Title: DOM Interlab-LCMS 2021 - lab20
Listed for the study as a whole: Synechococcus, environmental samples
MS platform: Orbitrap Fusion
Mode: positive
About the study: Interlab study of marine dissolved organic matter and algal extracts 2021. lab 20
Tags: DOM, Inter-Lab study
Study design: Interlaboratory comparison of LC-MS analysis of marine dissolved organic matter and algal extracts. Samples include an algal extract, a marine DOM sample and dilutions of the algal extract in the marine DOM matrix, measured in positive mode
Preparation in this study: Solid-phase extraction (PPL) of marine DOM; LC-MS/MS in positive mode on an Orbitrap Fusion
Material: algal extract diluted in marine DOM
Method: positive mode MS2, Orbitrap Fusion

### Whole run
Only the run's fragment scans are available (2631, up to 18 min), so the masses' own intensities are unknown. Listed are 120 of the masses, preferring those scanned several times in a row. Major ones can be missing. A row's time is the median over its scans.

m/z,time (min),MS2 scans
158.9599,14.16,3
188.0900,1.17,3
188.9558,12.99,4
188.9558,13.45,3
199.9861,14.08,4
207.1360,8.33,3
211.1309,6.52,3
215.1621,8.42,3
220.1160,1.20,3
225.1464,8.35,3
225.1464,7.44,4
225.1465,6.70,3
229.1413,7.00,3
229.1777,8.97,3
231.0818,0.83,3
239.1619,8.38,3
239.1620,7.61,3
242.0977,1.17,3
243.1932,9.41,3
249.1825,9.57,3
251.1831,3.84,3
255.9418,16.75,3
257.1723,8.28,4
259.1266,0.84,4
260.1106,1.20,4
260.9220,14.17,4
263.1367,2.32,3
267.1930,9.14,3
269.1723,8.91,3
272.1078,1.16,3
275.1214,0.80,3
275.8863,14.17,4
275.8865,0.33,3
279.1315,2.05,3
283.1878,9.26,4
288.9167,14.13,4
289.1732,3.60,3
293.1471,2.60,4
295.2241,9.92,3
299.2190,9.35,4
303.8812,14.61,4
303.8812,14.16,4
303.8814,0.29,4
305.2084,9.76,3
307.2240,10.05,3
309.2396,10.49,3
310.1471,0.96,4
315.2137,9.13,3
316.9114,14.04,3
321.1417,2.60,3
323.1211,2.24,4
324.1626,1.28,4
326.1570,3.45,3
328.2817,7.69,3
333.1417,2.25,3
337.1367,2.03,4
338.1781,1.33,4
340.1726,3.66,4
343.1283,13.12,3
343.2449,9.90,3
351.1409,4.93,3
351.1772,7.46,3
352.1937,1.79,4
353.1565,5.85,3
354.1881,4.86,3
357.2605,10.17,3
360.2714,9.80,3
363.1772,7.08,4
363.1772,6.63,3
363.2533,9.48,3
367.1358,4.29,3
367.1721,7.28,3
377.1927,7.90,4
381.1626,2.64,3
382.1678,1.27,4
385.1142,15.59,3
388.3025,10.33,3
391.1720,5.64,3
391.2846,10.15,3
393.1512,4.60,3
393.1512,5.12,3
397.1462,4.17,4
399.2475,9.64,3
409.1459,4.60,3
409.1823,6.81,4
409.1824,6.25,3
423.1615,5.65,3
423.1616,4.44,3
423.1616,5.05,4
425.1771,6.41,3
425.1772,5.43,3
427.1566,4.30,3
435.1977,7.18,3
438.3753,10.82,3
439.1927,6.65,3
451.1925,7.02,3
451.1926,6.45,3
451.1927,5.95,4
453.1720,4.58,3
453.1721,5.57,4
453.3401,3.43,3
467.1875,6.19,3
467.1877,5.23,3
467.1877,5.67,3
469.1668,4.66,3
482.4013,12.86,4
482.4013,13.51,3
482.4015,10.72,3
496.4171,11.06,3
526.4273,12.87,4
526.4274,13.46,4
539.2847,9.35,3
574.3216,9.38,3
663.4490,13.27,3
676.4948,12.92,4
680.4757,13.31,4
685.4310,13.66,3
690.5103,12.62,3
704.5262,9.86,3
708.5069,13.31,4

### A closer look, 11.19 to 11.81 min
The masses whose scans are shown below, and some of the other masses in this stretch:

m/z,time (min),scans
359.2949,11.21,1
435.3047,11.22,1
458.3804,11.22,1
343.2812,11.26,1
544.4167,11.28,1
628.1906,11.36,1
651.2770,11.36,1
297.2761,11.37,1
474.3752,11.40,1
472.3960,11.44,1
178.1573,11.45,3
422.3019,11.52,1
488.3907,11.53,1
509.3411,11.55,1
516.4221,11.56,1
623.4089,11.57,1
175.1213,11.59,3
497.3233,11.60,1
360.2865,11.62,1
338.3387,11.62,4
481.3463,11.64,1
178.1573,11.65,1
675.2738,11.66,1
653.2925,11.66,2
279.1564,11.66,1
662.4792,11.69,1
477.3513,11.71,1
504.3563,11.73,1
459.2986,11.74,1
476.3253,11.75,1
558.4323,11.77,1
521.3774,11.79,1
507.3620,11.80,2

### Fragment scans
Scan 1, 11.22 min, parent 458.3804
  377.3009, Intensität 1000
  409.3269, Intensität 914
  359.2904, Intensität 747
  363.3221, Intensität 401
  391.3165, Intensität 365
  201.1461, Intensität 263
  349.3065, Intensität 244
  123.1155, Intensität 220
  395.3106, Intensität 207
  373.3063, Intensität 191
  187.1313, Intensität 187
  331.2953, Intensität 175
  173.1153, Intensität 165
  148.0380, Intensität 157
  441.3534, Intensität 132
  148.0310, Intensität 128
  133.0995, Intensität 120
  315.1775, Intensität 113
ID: Likely formula C26H48O5 ([M+NH4]+, ion C26H52NO5+).
Peak assignments:
123.1155 = C9H15+
133.0995 = C10H13+
173.1153 = C9H17O3+
187.1313 = C10H19O3+
201.1461 = C11H21O3+
331.2953 = C23H39O+
349.3065 = C23H41O2+
359.2904 = C24H39O2+
363.3221 = C24H43O2+
373.3063 = C25H41O2+
377.3009 = C24H41O3+
391.3165 = C25H43O3+
395.3106 = C24H43O4+
409.3269 = C25H45O4+
441.3534 = C26H49O5+ (loss of NH3)

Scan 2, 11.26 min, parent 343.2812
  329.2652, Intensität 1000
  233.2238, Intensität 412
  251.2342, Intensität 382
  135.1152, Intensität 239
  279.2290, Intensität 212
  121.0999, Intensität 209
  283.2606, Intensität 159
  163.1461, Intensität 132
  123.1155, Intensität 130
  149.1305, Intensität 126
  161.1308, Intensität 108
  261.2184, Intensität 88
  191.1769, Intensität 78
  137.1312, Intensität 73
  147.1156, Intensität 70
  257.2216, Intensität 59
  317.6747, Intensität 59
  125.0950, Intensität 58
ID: Likely formula C20H38O4 ([M+H]+, ion C20H39O4+).
Peak assignments:
121.0999 = C9H13+
123.1155 = C9H15+
125.0950 = C8H13O+
135.1152 = C10H15+
137.1312 = C10H17+
147.1156 = C11H15+
149.1305 = C11H17+
161.1308 = C12H17+
163.1461 = C12H19+
233.2238 = C17H29+
251.2342 = C17H31O+ (loss of C3H8O3)
261.2184 = C18H29O+
279.2290 = C18H31O2+
283.2606 = C18H35O2+ (loss of C2H4O2)
329.2652 = C19H37O4+ (loss of CH2)
Possible structures for C20H38O4 [M+H]+ (probability):
6% Dimethyl octadecanedioate, COC(=O)CCCCCCCCCCCCCCCCC(=O)OC
94% not listed

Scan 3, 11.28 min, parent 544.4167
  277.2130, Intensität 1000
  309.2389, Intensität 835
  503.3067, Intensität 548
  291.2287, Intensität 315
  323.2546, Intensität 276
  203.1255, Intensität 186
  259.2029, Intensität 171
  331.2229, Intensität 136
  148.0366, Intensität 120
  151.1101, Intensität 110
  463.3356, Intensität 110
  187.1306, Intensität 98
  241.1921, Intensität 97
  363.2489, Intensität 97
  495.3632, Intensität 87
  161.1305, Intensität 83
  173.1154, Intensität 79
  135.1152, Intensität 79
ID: Likely formula C30H54O7 ([M+NH4]+, ion C30H58NO7+).
Peak assignments:
135.1152 = C10H15+
151.1101 = C10H15O+
161.1305 = C12H17+
173.1154 = C9H17O3+
187.1306 = C10H19O3+
203.1255 = C10H19O4+
241.1921 = C18H25+
259.2029 = C18H27O+
277.2130 = C18H29O2+
291.2287 = C19H31O2+
309.2389 = C19H33O3+
323.2546 = C20H35O3+
463.3356 = C28H47O5+
495.3632 = C29H51O6+

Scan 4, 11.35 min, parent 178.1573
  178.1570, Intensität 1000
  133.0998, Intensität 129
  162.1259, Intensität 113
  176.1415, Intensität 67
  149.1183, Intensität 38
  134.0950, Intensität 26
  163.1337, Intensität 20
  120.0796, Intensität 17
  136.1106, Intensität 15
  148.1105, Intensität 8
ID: Likely formula C12H19N ([M+H]+, ion C12H20N+). Likely class: Benzene and substituted derivatives.
Peak assignments:
120.0796 = C8H10N+ (loss of C4H10)
133.0998 = C10H13+ (loss of C2H7N)
134.0950 = C9H12N+ (loss of C3H8)
136.1106 = C9H14N+ (loss of C3H6)
148.1105 = C10H14N+ (loss of C2H6)
149.1183 = C10H15N+•
162.1259 = C11H16N+ (loss of CH4)
163.1337 = C11H17N+•
178.1570 = C12H20N+ (precursor)
Possible structures for C12H19N [M+H]+ (probability):
30% 2,6-Diisopropylaniline, CC(C)c1cccc(C(C)C)c1N
70% not listed

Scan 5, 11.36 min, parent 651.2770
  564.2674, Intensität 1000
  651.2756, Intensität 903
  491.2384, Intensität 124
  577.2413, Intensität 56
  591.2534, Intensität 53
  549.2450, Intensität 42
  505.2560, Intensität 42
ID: No confident formula. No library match.

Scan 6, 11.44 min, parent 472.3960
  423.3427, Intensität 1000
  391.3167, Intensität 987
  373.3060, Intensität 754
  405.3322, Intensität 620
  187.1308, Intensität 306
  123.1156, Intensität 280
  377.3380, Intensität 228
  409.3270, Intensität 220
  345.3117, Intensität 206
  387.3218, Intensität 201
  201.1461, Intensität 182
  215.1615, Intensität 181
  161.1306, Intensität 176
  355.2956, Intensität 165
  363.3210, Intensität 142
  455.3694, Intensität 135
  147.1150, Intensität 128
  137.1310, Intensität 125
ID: Likely formula C27H50O5 ([M+NH4]+, ion C27H54NO5+).
Peak assignments:
123.1156 = C9H15+
137.1310 = C10H17+
147.1150 = C11H15+
161.1306 = C12H17+
187.1308 = C10H19O3+
201.1461 = C11H21O3+
215.1615 = C12H23O3+
345.3117 = C24H41O+
355.2956 = C25H39O+
363.3210 = C24H43O2+
373.3060 = C25H41O2+
377.3380 = C25H45O2+
387.3218 = C26H43O2+
391.3167 = C25H43O3+
405.3322 = C26H45O3+
409.3270 = C25H45O4+
423.3427 = C26H47O4+
455.3694 = C27H51O5+ (loss of NH3)

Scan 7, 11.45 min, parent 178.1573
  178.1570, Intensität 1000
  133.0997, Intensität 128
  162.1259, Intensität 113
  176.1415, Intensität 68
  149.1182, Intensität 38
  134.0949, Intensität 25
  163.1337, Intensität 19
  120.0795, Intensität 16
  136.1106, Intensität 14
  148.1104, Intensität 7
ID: Likely formula C12H19N ([M+H]+, ion C12H20N+). Likely class: Benzene and substituted derivatives.
Peak assignments:
120.0795 = C8H10N+ (loss of C4H10)
133.0997 = C10H13+ (loss of C2H7N)
134.0949 = C9H12N+ (loss of C3H8)
136.1106 = C9H14N+ (loss of C3H6)
148.1104 = C10H14N+ (loss of C2H6)
149.1182 = C10H15N+•
162.1259 = C11H16N+ (loss of CH4)
163.1337 = C11H17N+•
178.1570 = C12H20N+ (precursor)
Possible structures for C12H19N [M+H]+ (probability):
30% 2,6-Diisopropylaniline, CC(C)c1cccc(C(C)C)c1N
70% not listed

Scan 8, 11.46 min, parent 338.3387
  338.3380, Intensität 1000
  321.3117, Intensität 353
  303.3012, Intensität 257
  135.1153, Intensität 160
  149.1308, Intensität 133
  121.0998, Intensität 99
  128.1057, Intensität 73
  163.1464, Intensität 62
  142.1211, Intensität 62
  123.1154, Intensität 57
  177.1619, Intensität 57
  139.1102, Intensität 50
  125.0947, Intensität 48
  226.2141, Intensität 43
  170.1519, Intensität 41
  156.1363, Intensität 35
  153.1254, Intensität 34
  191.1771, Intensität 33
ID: [M+H]+ of FA 22:1 amide, C22H43NO; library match, given at the level the spectrum supports. The chain is known only by its carbons and double bonds.
Peak assignments:
121.0998 = C9H13+
123.1154 = C9H15+
128.1057 = C7H14NO+
135.1153 = C10H15+
139.1102 = C9H15O+ (loss of C13H29N)
142.1211 = C8H16NO+ (loss of C14H28)
149.1308 = C11H17+
153.1254 = C10H17O+ (loss of C12H27N)
156.1363 = C9H18NO+ (loss of C13H26)
163.1464 = C12H19+
170.1519 = C10H20NO+ (loss of C12H24)
177.1619 = C13H21+
226.2141 = C14H28NO+ (loss of C8H16)
303.3012 = C22H39+ (loss of H2O + NH3)
321.3117 = C22H41O+ (loss of NH3)
338.3380 = C22H44NO+ (precursor)

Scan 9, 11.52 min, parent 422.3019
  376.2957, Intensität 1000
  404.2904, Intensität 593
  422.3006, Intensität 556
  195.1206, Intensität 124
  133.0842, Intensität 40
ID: Losses from the precursor: H2O to 404.2904, CH2O2 to 376.2957. Tentative formulas, best first: C28H40NO2+ 0.93. If right, neutral C28H39NO2, [M+H]+. Under C28H40NO2+: fragments: 404.2904 C28H38NO+, 376.2957 C27H38N+. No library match.

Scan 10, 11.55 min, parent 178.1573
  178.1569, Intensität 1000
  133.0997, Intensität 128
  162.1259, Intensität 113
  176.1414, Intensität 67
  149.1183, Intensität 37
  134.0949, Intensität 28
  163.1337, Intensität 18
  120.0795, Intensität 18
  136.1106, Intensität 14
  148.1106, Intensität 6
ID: Likely formula C12H19N ([M+H]+, ion C12H20N+).
Peak assignments:
120.0795 = C8H10N+ (loss of C4H10)
133.0997 = C10H13+ (loss of C2H7N)
134.0949 = C9H12N+ (loss of C3H8)
136.1106 = C9H14N+ (loss of C3H6)
148.1106 = C10H14N+ (loss of C2H6)
149.1183 = C10H15N+•
162.1259 = C11H16N+ (loss of CH4)
163.1337 = C11H17N+•
178.1569 = C12H20N+ (precursor)
Possible structures for C12H19N [M+H]+ (probability):
30% 2,6-Diisopropylaniline, CC(C)c1cccc(C(C)C)c1N
70% not listed

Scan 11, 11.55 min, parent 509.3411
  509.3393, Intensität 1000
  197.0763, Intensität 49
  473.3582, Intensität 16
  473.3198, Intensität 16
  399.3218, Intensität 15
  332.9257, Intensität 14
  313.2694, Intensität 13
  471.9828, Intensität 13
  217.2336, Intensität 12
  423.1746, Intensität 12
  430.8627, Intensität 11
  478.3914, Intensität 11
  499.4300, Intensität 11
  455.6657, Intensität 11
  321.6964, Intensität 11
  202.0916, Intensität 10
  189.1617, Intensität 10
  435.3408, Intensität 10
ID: Losses from the precursor: 2 H2O to 473.3198, C2H2O3 to 435.3408. No confident formula. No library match.

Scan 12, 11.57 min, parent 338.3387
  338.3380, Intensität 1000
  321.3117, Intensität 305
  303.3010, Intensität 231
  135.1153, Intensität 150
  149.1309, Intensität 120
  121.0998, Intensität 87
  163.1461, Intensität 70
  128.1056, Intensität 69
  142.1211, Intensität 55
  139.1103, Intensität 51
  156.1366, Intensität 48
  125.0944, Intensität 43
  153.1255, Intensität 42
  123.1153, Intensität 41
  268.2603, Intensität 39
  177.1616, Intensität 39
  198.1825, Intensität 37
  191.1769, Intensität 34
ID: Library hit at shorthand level: FA 22:1 amide | C22H43NO | [M+H]+. Compound class: fatty acid amide.
Peak assignments:
121.0998 = C9H13+
123.1153 = C9H15+
128.1056 = C7H14NO+
135.1153 = C10H15+
139.1103 = C9H15O+ (loss of C13H29N)
142.1211 = C8H16NO+ (loss of C14H28)
149.1309 = C11H17+
153.1255 = C10H17O+ (loss of C12H27N)
156.1366 = C9H18NO+ (loss of C13H26)
163.1461 = C12H19+
177.1616 = C13H21+
198.1825 = C12H24NO+ (loss of C10H20)
268.2603 = C17H34NO+ (loss of C5H10)
303.3010 = C22H39+ (loss of H2O + NH3)
321.3117 = C22H41O+ (loss of NH3)
338.3380 = C22H44NO+ (precursor)

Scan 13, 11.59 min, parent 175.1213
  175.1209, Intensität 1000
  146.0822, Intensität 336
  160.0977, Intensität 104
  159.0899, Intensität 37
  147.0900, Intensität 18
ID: Likely formula C11H14N2 ([M+H]+, ion C11H15N2+).
Peak assignments:
146.0822 = C9H10N2+•
147.0900 = C9H11N2+ (loss of C2H4)
159.0899 = C10H11N2+ (loss of CH4)
160.0977 = C10H12N2+•
175.1209 = C11H15N2+ (precursor)
Possible structures (probability):
19% 6-methyl-2-propyl-1H-benzimidazole, CCCc1nc2ccc(C)cc2[nH]1 as [M+H]+
3% 1-ethyl-2,3-dimethylbenzimidazol-3-ium, CCn1c(C)[n+](C)c2ccccc21 as [M]+
78% not listed

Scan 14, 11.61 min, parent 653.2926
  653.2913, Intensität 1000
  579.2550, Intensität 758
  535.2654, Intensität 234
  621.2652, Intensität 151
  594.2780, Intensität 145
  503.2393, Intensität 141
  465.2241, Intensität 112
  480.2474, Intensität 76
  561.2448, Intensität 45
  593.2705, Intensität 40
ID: Likely formula C37H40N4O7 ([M+H]+, ion C37H41N4O7+). Likely class: Tetrapyrroles and derivatives.
Peak assignments:
465.2241 = C29H29N4O2+ (loss of C8H12O5)
480.2474 = C32H34NO3+ (loss of C5H7N3O4)
503.2393 = C32H31N4O2+ (loss of C5H10O5)
535.2654 = C33H35N4O3+ (loss of C4H6O4)
579.2550 = C34H35N4O5+ (loss of C3H6O2)
593.2705 = C35H37N4O5+ (loss of C2H4O2)
621.2652 = C36H37N4O6+ (loss of CH4O)
653.2913 = C37H41N4O7+ (precursor)
Possible structures for C37H40N4O7 [M+H]+ (probability):
30% C=Cc1c(C)c2cc3nc(c4c5nc(cc6[nH]c(cc1[nH]2)c(C)c6CC)C(C)=C5C(=O)OC4(OC)C(=O)OC)C(CCC(=O)OC)C3C
24% C=Cc1c2[nH]c(c1C)C=C1N=C(C(=C(O)C(=O)OC)C3=NC(=CC4=NC(=C2)C(C)=C4CC)C(C)=C3C(=O)OC)C(CCC(=O)OC)C1C
3% CCC1=C(C=O)c2cc3[nH]c(cc4nc(c5c6[nH]c(cc1n2)c(C)c6C(=O)C5(OC)C(=O)OC)C(CCC(=O)OC)C4C)c(C)c3CC (in silico)
43% not listed

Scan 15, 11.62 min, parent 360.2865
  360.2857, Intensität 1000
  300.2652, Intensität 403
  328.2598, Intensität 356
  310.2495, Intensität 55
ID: The ion is C23H38NO2+.
Peak assignments:
300.2652 = C21H34N+ (loss of C2H4O2)
310.2495 = C22H32N+
328.2598 = C22H34NO+ (loss of CH4O)
360.2857 = C23H38NO2+ (precursor)

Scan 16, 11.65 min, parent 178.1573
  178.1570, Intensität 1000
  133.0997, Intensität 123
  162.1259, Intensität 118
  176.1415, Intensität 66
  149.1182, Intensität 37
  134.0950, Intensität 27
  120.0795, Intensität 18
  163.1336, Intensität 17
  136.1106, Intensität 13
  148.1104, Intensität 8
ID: Likely formula C12H19N ([M+H]+, ion C12H20N+). Likely class: Benzene and substituted derivatives.
Peak assignments:
120.0795 = C8H10N+ (loss of C4H10)
133.0997 = C10H13+ (loss of C2H7N)
134.0950 = C9H12N+ (loss of C3H8)
136.1106 = C9H14N+ (loss of C3H6)
148.1104 = C10H14N+ (loss of C2H6)
149.1182 = C10H15N+•
162.1259 = C11H16N+ (loss of CH4)
163.1336 = C11H17N+•
178.1570 = C12H20N+ (precursor)
Possible structures for C12H19N [M+H]+ (probability):
30% 2,6-Diisopropylaniline, CC(C)c1cccc(C(C)C)c1N
70% not listed

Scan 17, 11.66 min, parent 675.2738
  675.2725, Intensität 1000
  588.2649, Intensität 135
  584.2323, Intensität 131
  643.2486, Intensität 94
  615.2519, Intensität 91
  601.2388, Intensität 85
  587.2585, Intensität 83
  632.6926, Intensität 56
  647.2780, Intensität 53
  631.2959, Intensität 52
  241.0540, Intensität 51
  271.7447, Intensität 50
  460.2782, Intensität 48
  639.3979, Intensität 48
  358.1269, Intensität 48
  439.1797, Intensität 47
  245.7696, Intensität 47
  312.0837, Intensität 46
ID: Appears at about the same time as scan 14, and together they fit one molecule, C37H40N4O7, as [M+H]+ there and [M+Na]+ here. So this ion is probably C37H40N4NaO7+.
Peak assignments:
241.0540 = C8H9N4O5+
312.0837 = C17H14NO5+
358.1269 = C23H17N3Na+
439.1797 = C22H28N2NaO6+
460.2782 = C28H36N4O2+•
584.2323 = C33H34N3O7+ (loss of C4H6NNa)
587.2585 = C36H35N4O4+
601.2388 = C36H33N4O5+
615.2519 = C35H36N4NaO5+ (loss of C2H4O2)
647.2780 = C36H40N4NaO6+ (loss of CO)
675.2725 = C37H40N4NaO7+ (precursor)
Possible structures for C37H40N4O7 [M+Na]+ (probability):
13% C=Cc1c(C)c2cc3nc(c4c5nc(cc6[nH]c(cc1[nH]2)c(C)c6CC)C(C)=C5C(=O)OC4(OC)C(=O)OC)C(CCC(=O)OC)C3C
3% C=Cc1c(C)c2cc3nc(c(C(=O)C(=O)OC)c4nc(cc5[nH]c(cc1[nH]2)c(C)c5CC)C(C)=C4C(=O)OC)C(CCC(=O)OC)C3C (in silico)
84% not listed

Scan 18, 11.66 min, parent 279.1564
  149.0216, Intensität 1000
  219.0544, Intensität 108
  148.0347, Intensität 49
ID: Tentative composition C16H23O4+. This spectrum alone may not be enough to confirm it.
Peak assignments:
149.0216 = C8H5O3+ (loss of C8H18O)

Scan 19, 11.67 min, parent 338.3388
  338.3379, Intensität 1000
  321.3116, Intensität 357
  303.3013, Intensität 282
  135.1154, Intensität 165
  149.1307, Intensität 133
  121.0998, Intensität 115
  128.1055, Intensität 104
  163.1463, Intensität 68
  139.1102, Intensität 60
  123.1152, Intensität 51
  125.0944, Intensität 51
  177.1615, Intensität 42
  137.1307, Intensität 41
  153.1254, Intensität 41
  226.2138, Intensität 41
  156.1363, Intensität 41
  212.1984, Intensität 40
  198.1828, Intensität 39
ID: C22H43NO, seen as [M+H]+: FA 22:1 amide. Double-bond position and branching are not determined. Belongs to fatty acid amide.
Peak assignments:
121.0998 = C9H13+
123.1152 = C9H15+
128.1055 = C7H14NO+
135.1154 = C10H15+
137.1307 = C10H17+
139.1102 = C9H15O+ (loss of C13H29N)
149.1307 = C11H17+
153.1254 = C10H17O+ (loss of C12H27N)
156.1363 = C9H18NO+ (loss of C13H26)
163.1463 = C12H19+
177.1615 = C13H21+
198.1828 = C12H24NO+ (loss of C10H20)
212.1984 = C13H26NO+ (loss of C9H18)
226.2138 = C14H28NO+ (loss of C8H16)
303.3013 = C22H39+ (loss of H2O + NH3)
321.3116 = C22H41O+ (loss of NH3)
338.3379 = C22H44NO+ (precursor)

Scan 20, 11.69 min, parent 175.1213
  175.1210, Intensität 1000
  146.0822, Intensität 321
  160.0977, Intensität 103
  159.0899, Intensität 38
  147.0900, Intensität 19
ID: Likely formula C11H14N2 ([M+H]+, ion C11H15N2+).
Peak assignments:
146.0822 = C9H10N2+•
147.0900 = C9H11N2+ (loss of C2H4)
159.0899 = C10H11N2+ (loss of CH4)
160.0977 = C10H12N2+•
175.1210 = C11H15N2+ (precursor)
Possible structures (probability):
19% 6-methyl-2-propyl-1H-benzimidazole, CCCc1nc2ccc(C)cc2[nH]1 as [M+H]+
3% 1-ethyl-2,3-dimethylbenzimidazol-3-ium, CCn1c(C)[n+](C)c2ccccc21 as [M]+
78% not listed

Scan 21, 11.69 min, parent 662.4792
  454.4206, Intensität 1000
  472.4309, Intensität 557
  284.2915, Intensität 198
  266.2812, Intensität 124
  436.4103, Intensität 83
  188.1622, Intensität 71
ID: Tentative composition C35H68NO10+.
Peak assignments:
188.1622 = C10H22NO2+
266.2812 = C18H36N+
284.2915 = C18H38NO+
436.4103 = C28H54NO2+
454.4206 = C28H56NO3+
472.4309 = C28H58NO4+ (loss of C7H10O6)

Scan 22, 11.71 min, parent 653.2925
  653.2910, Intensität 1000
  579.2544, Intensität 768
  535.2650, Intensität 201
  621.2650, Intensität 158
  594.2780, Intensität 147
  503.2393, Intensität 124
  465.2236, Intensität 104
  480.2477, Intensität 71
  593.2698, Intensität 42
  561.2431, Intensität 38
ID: Likely formula C37H40N4O7 ([M+H]+, ion C37H41N4O7+). Likely class: Tetrapyrroles and derivatives.
Peak assignments:
480.2477 = C32H34NO3+ (loss of C5H7N3O4)
503.2393 = C32H31N4O2+ (loss of C5H10O5)
535.2650 = C33H35N4O3+ (loss of C4H6O4)
561.2431 = C34H33N4O4+ (loss of C3H8O3)
579.2544 = C34H35N4O5+ (loss of C3H6O2)
593.2698 = C35H37N4O5+ (loss of C2H4O2)
621.2650 = C36H37N4O6+ (loss of CH4O)
653.2910 = C37H41N4O7+ (precursor)
Possible structures for C37H40N4O7 [M+H]+ (probability):
30% C=Cc1c(C)c2cc3nc(c4c5nc(cc6[nH]c(cc1[nH]2)c(C)c6CC)C(C)=C5C(=O)OC4(OC)C(=O)OC)C(CCC(=O)OC)C3C
24% C=Cc1c2[nH]c(c1C)C=C1N=C(C(=C(O)C(=O)OC)C3=NC(=CC4=NC(=C2)C(C)=C4CC)C(C)=C3C(=O)OC)C(CCC(=O)OC)C1C
3% CCC1=C(C=O)c2cc3[nH]c(cc4nc(c5c6[nH]c(cc1n2)c(C)c6C(=O)C5(OC)C(=O)OC)C(CCC(=O)OC)C4C)c(C)c3CC (in silico)
43% not listed

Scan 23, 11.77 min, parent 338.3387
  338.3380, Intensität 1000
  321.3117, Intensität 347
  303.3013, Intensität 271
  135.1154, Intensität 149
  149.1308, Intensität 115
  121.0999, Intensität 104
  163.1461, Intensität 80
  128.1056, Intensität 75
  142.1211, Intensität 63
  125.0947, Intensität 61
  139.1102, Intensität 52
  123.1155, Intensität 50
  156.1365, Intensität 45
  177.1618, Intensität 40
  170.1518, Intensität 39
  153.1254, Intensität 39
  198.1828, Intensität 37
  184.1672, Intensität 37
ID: C22H43NO, seen as [M+H]+: FA 22:1 amide. Class: fatty acid amide.
Peak assignments:
121.0999 = C9H13+
123.1155 = C9H15+
128.1056 = C7H14NO+
135.1154 = C10H15+
139.1102 = C9H15O+ (loss of C13H29N)
142.1211 = C8H16NO+ (loss of C14H28)
149.1308 = C11H17+
153.1254 = C10H17O+ (loss of C12H27N)
156.1365 = C9H18NO+ (loss of C13H26)
163.1461 = C12H19+
170.1518 = C10H20NO+ (loss of C12H24)
177.1618 = C13H21+
184.1672 = C11H22NO+ (loss of C11H22)
198.1828 = C12H24NO+ (loss of C10H20)
303.3013 = C22H39+ (loss of H2O + NH3)
321.3117 = C22H41O+ (loss of NH3)
338.3380 = C22H44NO+ (precursor)

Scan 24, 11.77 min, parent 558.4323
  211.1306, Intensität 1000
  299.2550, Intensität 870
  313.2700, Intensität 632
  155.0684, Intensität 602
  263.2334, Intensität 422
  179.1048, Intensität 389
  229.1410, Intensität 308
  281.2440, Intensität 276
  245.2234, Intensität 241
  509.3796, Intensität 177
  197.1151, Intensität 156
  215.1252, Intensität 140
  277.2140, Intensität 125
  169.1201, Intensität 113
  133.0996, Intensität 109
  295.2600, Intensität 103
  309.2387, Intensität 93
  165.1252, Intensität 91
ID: Tentative formulas, best first: C31H60NO7+ 0.67. Under C31H60NO7+: peaks explained: 509.3796 C30H53O6+, 313.2700 C19H37O3+, 309.2387 C19H33O3+, 299.2550 C18H35O3+, 295.2600 C19H35O2+, 281.2440 C18H33O2+, 277.2140 C18H29O2+, 263.2334 C18H31O+, 245.2234 C18H29+, 229.1410 C12H21O4+, 215.1252 C11H19O4+, 211.1306 C12H19O3+, 197.1151 C11H17O3+, 179.1048 C11H15O2+, 169.1201 C10H17O2+, 165.1252 C11H17O+, 155.0684 C8H11O3+, 133.0996 C10H13+. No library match.

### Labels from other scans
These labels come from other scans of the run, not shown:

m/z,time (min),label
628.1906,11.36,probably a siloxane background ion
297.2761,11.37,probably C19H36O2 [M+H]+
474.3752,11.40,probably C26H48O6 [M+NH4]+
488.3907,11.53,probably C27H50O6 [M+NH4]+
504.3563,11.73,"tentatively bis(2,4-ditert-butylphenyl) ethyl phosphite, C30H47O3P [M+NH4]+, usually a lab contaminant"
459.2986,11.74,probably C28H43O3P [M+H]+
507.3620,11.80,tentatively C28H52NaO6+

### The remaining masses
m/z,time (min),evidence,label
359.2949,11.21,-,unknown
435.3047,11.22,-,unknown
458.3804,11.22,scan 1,probably C26H48O5 [M+NH4]+
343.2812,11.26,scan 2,probably C20H38O4 [M+H]+
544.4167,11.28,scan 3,probably C30H54O7 [M+NH4]+
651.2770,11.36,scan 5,unknown
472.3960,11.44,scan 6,probably C27H50O5 [M+NH4]+
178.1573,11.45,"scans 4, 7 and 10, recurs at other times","probably C12H19N [M+H]+ (perhaps background, or a peak's tail)"
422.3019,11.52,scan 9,unknown
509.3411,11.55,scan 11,unknown
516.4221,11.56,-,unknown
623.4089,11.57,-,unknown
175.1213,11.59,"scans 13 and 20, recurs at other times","probably C11H14N2 [M+H]+ (perhaps background, or a peak's tail)"
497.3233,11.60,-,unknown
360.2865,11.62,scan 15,C23H38NO2+
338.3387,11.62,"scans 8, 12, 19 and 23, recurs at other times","putatively FA 22:1 amide, C22H43NO [M+H]+, usually a lab contaminant (perhaps background, or a peak's tail)"
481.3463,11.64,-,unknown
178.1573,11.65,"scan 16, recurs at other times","probably C12H19N [M+H]+ (perhaps background, or a peak's tail)"
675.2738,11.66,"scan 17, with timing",probably [M+Na]+ of the molecule that gives 653.2925 (C37H40N4O7)
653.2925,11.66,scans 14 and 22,probably C37H40N4O7 [M+H]+
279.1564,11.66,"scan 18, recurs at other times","tentatively C16H23O4+ (perhaps background, or a peak's tail)"
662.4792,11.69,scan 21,tentatively C35H68NO10+
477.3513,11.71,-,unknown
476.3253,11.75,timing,probably [M+NH4]+ of the molecule that gives 459.2986 (C28H43O3P)
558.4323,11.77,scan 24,unknown
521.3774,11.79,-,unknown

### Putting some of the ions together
- At 11.66 min, 2 masses probably come from one molecule, C37H40N4O7: 653.2925 [M+H]+ and 675.2738 [M+Na]+.
- At 11.74 min, 2 masses probably come from one molecule, C28H43O3P: 459.2986 [M+H]+ and 476.3253 [M+NH4]+.